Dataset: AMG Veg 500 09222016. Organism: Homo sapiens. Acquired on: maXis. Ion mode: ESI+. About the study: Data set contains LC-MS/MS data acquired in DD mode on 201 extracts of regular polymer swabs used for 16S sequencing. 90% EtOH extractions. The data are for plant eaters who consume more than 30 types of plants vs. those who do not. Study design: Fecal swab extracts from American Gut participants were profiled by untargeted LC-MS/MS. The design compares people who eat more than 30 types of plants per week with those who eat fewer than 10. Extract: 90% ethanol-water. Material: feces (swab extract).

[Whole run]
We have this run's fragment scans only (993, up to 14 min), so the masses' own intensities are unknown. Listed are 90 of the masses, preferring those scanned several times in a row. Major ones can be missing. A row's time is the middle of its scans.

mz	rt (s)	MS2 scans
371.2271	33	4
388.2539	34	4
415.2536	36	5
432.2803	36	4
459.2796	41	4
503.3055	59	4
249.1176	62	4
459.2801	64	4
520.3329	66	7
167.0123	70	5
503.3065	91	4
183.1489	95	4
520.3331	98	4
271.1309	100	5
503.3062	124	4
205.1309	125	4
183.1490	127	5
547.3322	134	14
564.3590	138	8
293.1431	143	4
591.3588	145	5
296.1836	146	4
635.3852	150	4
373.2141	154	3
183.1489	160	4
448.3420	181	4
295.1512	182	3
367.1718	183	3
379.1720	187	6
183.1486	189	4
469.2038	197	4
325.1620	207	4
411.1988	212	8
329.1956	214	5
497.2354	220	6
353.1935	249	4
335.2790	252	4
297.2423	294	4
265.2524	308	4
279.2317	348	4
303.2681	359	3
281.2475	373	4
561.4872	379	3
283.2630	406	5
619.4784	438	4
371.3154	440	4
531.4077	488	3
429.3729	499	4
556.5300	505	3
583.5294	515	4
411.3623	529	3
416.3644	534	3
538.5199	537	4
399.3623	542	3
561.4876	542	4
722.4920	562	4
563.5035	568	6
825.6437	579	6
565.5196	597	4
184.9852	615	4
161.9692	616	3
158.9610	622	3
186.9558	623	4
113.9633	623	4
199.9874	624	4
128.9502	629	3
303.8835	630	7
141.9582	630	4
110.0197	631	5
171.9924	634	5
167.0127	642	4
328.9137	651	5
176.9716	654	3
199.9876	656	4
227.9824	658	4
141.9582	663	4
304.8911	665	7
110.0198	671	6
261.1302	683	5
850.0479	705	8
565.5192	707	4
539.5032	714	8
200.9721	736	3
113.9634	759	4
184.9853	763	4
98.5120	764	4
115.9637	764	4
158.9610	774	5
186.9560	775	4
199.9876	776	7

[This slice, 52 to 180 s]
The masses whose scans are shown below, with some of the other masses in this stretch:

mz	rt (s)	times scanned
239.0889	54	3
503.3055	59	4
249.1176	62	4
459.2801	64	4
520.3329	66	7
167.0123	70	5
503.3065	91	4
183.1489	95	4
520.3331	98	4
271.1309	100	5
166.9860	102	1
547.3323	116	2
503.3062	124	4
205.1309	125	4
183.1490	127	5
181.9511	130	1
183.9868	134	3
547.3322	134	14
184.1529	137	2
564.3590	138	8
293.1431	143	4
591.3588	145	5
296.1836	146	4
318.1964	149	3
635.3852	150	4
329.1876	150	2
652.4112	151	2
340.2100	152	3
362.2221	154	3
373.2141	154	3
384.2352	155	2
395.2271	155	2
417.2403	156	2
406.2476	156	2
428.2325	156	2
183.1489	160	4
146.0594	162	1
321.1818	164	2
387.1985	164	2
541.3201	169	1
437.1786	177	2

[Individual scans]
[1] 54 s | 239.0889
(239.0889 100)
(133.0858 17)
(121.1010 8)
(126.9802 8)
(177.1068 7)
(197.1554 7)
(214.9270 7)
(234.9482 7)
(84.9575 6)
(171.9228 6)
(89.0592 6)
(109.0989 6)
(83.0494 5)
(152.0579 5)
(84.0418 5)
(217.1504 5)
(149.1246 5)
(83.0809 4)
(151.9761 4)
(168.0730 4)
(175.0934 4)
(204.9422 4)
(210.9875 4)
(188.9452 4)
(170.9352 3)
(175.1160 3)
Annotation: Best ion formula, uncertain: C10H16NaO5+.

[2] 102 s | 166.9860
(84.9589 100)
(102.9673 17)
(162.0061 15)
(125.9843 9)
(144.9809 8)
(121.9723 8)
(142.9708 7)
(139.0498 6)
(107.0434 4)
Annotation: Likely inorganic or metal-containing ion.

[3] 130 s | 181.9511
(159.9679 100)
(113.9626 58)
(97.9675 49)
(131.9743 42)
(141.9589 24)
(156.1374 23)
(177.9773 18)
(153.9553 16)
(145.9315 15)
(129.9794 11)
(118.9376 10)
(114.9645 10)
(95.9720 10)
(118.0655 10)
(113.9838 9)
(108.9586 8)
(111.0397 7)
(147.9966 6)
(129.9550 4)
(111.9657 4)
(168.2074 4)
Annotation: Likely inorganic or metal-containing ion.

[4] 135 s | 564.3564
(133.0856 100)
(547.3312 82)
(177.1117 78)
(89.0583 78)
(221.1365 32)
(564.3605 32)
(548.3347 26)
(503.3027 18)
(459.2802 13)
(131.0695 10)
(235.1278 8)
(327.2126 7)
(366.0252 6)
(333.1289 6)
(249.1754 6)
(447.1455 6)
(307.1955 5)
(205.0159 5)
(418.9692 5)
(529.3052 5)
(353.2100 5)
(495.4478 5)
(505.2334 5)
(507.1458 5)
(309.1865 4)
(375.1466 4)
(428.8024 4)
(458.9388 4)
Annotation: Likely dodecaethylene glycol, OCCOCCOCCOCCOCCOCCOCCOCCOCCOCCOCCOCCO (C24H50O13, [M+NH4]+). This scan alone may not settle the call.
Ranked candidates for C24H50O13 [M+NH4]+:
- 74% dodecaethylene glycol, OCCOCCOCCOCCOCCOCCOCCOCCOCCOCCOCCOCCO
- 26% something else
Peak assignments:
- 131.0695: C6H11O3+
- 133.0856: C6H13O3+ (piece *CCOCCOCCO)
- 177.1117: C8H17O4+ (piece *CCOCCOCCOCCO)
- 459.2802: C20H43O11+ (piece *OCCOCCOCCOCCOCCOCCOCCOCCOCCOCCO)
- 547.3312: C24H51O13+ (loss of NH3)
- 564.3605: precursor

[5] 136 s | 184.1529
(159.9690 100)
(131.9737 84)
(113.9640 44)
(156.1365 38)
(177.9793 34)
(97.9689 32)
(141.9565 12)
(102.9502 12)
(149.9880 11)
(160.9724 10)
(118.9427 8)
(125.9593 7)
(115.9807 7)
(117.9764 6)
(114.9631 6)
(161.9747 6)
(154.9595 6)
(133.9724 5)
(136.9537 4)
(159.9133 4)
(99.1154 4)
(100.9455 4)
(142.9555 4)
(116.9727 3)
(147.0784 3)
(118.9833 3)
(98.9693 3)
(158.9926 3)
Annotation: Likely inorganic or metal-containing ion.

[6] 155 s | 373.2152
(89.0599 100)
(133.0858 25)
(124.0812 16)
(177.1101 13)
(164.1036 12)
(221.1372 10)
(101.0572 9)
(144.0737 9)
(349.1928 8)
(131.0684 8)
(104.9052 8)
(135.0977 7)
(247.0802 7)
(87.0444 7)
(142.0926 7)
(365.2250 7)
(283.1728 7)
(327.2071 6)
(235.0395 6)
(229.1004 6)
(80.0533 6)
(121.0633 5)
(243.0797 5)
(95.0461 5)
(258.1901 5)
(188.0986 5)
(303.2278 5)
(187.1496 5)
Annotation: Fragments with one fitting formula: 133.0858 C6H13O3+, 89.0599 C4H9O2+, 87.0444 C4H7O2+. Tentative formulas, best first: C18H33N2O4S+ 0.10.

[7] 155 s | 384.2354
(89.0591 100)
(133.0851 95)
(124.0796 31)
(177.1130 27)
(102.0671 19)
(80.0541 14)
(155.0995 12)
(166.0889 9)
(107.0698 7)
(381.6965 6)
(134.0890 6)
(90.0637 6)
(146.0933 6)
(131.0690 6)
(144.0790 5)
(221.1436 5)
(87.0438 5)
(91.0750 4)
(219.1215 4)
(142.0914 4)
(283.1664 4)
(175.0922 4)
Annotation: Fragments with one fitting formula: 107.0698 C4H11O3+, 89.0591 C4H9O2+.

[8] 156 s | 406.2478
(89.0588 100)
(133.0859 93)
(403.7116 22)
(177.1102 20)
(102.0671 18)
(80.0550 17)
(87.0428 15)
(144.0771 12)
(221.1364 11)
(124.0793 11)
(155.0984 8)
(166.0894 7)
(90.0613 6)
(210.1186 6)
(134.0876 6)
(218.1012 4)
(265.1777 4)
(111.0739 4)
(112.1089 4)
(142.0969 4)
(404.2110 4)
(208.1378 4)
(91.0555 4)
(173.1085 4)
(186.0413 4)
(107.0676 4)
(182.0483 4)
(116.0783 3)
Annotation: Fragments with one fitting formula: 133.0859 C6H13O3+, 89.0588 C4H9O2+.

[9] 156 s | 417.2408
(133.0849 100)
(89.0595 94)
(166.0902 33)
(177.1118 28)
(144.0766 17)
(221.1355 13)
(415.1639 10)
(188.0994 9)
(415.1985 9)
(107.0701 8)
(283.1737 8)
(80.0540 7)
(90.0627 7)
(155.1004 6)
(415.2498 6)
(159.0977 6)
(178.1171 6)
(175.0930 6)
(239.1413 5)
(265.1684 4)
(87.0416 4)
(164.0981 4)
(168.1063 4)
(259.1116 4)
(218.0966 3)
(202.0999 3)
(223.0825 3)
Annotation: Probably not a sample metabolite as such: magnesium adduct ion, MgC13H37N4O9+.

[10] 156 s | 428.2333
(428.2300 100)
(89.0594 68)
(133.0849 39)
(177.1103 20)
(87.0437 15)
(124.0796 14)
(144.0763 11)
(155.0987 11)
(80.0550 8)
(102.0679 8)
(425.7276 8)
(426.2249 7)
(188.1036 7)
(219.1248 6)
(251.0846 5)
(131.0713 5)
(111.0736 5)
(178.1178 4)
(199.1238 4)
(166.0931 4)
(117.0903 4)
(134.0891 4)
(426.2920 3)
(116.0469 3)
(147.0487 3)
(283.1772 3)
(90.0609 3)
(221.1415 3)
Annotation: Fragments with one fitting formula: 144.0763 C5H10N3O2+, 89.0594 C4H9O2+, 87.0437 C4H7O2+.

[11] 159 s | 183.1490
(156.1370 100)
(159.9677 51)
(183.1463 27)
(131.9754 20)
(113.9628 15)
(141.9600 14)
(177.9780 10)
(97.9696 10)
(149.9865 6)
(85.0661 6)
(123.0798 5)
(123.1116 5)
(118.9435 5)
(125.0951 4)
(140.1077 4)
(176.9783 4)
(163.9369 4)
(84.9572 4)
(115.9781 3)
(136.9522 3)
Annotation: The ion is C10H19N2O+. This scan alone may not settle the call.

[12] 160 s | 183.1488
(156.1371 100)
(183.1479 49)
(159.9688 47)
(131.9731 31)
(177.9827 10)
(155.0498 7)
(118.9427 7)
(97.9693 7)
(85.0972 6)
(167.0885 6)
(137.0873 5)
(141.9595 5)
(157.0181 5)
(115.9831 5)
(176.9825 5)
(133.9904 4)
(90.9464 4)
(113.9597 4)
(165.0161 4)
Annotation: Ion C10H19N2O+, likely [M+H]+ of C10H18N2O; structure open. This scan alone may not settle the call.
Peak assignments:
- 156.1371: C9H18NO+ (loss of HCN)
- 183.1479: precursor

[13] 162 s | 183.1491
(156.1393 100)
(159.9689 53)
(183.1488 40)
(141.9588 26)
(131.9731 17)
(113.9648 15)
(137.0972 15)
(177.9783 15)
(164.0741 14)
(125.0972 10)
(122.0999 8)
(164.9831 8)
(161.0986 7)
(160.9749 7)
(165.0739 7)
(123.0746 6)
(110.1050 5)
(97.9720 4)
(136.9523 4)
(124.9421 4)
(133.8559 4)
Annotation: The ion is C10H19N2O+. This scan alone may not settle the call.

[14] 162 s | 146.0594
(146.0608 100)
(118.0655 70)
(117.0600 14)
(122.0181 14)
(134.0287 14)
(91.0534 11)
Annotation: The ion is C9H8NO+.
Peak assignments:
- 91.0534: C7H7+ (loss of C2HNO)
- 118.0655: C8H8N+ (loss of CO)
- 146.0608: precursor

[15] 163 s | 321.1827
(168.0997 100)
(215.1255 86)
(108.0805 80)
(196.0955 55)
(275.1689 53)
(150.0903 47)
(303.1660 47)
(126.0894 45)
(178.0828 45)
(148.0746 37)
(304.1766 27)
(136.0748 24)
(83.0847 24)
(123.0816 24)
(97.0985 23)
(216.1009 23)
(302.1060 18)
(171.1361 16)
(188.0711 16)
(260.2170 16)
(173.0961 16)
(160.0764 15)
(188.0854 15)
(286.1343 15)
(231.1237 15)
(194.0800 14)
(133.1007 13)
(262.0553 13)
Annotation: Best ion formula, uncertain: C17H25N2O4+. This scan alone may not settle the call. Some main peaks are unassigned, so the spectrum may be mixed.

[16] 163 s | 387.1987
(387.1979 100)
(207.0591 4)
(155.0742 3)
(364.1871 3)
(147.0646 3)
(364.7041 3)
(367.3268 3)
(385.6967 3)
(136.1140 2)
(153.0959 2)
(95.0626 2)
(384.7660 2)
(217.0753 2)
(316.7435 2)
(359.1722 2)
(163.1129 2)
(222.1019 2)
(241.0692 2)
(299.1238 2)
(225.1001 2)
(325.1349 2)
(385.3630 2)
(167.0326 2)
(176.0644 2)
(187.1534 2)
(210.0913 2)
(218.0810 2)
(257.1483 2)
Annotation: The ion is C17H32NaO8+. Another ion of the same compound would help confirm this.

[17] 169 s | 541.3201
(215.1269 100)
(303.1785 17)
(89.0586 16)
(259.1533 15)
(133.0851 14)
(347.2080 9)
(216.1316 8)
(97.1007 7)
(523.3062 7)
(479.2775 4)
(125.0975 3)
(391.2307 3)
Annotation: Ion C25H49O12+, likely [M+H]+ of C25H48O12; structure open.
Ranked candidates for C25H48O12 [M+H]+:
- 19% O=C(O)CCCCCCCC(=O)OCCOCCOCCOCCOCCOCCOCCOCCO (in silico)
- 81% something else
Peak assignments:
- 97.1007: C7H13+
- 133.0851: C6H13O3+
- 215.1269: C11H19O4+
- 259.1533: C13H23O5+
- 303.1785: C15H27O6+

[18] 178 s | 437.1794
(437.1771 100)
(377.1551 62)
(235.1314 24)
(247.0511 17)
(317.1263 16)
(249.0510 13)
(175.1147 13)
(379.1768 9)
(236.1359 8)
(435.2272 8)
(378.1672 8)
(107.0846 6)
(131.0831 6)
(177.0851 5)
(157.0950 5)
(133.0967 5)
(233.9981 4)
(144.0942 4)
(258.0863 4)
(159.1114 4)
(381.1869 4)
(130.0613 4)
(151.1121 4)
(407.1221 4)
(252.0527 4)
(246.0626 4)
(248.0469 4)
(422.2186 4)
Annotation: Best ion formula, uncertain: C20H30NaO9+. This scan alone may not settle the call.
Peak assignments:
- 107.0846: C8H11+
- 151.1121: C10H15O+
- 235.1314: C14H19O3+
- 377.1551: C18H26NaO7+ (loss of C2H4O2)
- 378.1672: C20H26O7+•
- 381.1869: C18H30NaO7+ (loss of C2O2)
- 437.1771: precursor

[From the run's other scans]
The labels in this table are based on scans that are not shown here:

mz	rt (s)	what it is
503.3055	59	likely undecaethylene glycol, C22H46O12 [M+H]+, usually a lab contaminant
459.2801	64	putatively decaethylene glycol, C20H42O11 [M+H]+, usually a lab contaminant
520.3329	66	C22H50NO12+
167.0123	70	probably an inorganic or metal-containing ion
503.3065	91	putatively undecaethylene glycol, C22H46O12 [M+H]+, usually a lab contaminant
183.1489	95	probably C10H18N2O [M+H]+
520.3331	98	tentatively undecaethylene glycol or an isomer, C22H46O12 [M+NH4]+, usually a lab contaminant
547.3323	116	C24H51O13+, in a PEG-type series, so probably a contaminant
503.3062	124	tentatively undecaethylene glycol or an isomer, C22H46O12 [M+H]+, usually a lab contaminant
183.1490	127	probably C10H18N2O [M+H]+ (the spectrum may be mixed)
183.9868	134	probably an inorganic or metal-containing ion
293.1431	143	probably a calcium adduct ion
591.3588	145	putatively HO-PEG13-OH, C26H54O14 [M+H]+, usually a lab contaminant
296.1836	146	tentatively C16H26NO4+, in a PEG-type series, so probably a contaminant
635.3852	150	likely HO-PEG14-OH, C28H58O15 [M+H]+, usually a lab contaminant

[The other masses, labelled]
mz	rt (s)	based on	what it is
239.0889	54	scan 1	tentatively C10H16NaO5+
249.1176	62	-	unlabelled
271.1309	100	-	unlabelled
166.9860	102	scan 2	probably an inorganic or metal-containing ion
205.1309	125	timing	probably [M+Na]+ of the molecule that gives 183.1490 (C10H18N2O)
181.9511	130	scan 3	probably an inorganic or metal-containing ion
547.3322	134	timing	probably [M+H]+ of the molecule that gives 564.3590 (likely dodecaethylene glycol), usually a lab contaminant
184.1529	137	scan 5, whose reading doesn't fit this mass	unlabelled
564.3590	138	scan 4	likely dodecaethylene glycol, C24H50O13 [M+NH4]+, usually a lab contaminant
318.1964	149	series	probably an ethoxylated polymer, in a series 44.026 Da apart in neutral mass
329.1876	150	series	probably an ethoxylated polymer, in a series 44.026 Da apart in neutral mass
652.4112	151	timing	probably [M+NH4]+ of the molecule that gives 635.3852 (likely HO-PEG14-OH), usually a lab contaminant
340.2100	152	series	probably an ethoxylated polymer, in a series 44.026 Da apart in neutral mass
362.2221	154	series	probably an ethoxylated polymer, in a series 44.026 Da apart in neutral mass
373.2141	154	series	probably an ethoxylated polymer, in a series 44.026 Da apart in neutral mass
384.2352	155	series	probably an ethoxylated polymer, in a series 44.026 Da apart in neutral mass
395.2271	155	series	probably an ethoxylated polymer, in a series 44.026 Da apart in neutral mass
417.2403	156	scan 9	probably a magnesium adduct ion, in a PEG-type series, so probably a contaminant
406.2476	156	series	probably an ethoxylated polymer, in a series 44.026 Da apart in neutral mass
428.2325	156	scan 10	unlabelled
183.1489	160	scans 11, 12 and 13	probably C10H18N2O [M+H]+
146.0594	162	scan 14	C9H8NO+
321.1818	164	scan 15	tentatively C17H25N2O4+ (the spectrum may be mixed)
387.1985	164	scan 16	probably C17H32NaO8+
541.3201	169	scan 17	probably C25H48O12 [M+H]+
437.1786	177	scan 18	tentatively C20H30NaO9+

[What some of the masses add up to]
- At 127 s, 2 masses probably come from one molecule, C10H18N2O: 183.1490 [M+H]+ and 205.1309 [M+Na]+.
- At 138 s, 2 masses probably come from one molecule, likely dodecaethylene glycol (C24H50O13), usually a lab contaminant: 564.3590 [M+NH4]+ and 547.3322 [M+H]+.
- At 150 s, 2 masses probably come from one molecule, likely HO-PEG14-OH (C28H58O15), usually a lab contaminant: 635.3852 [M+H]+ and 652.4112 [M+NH4]+.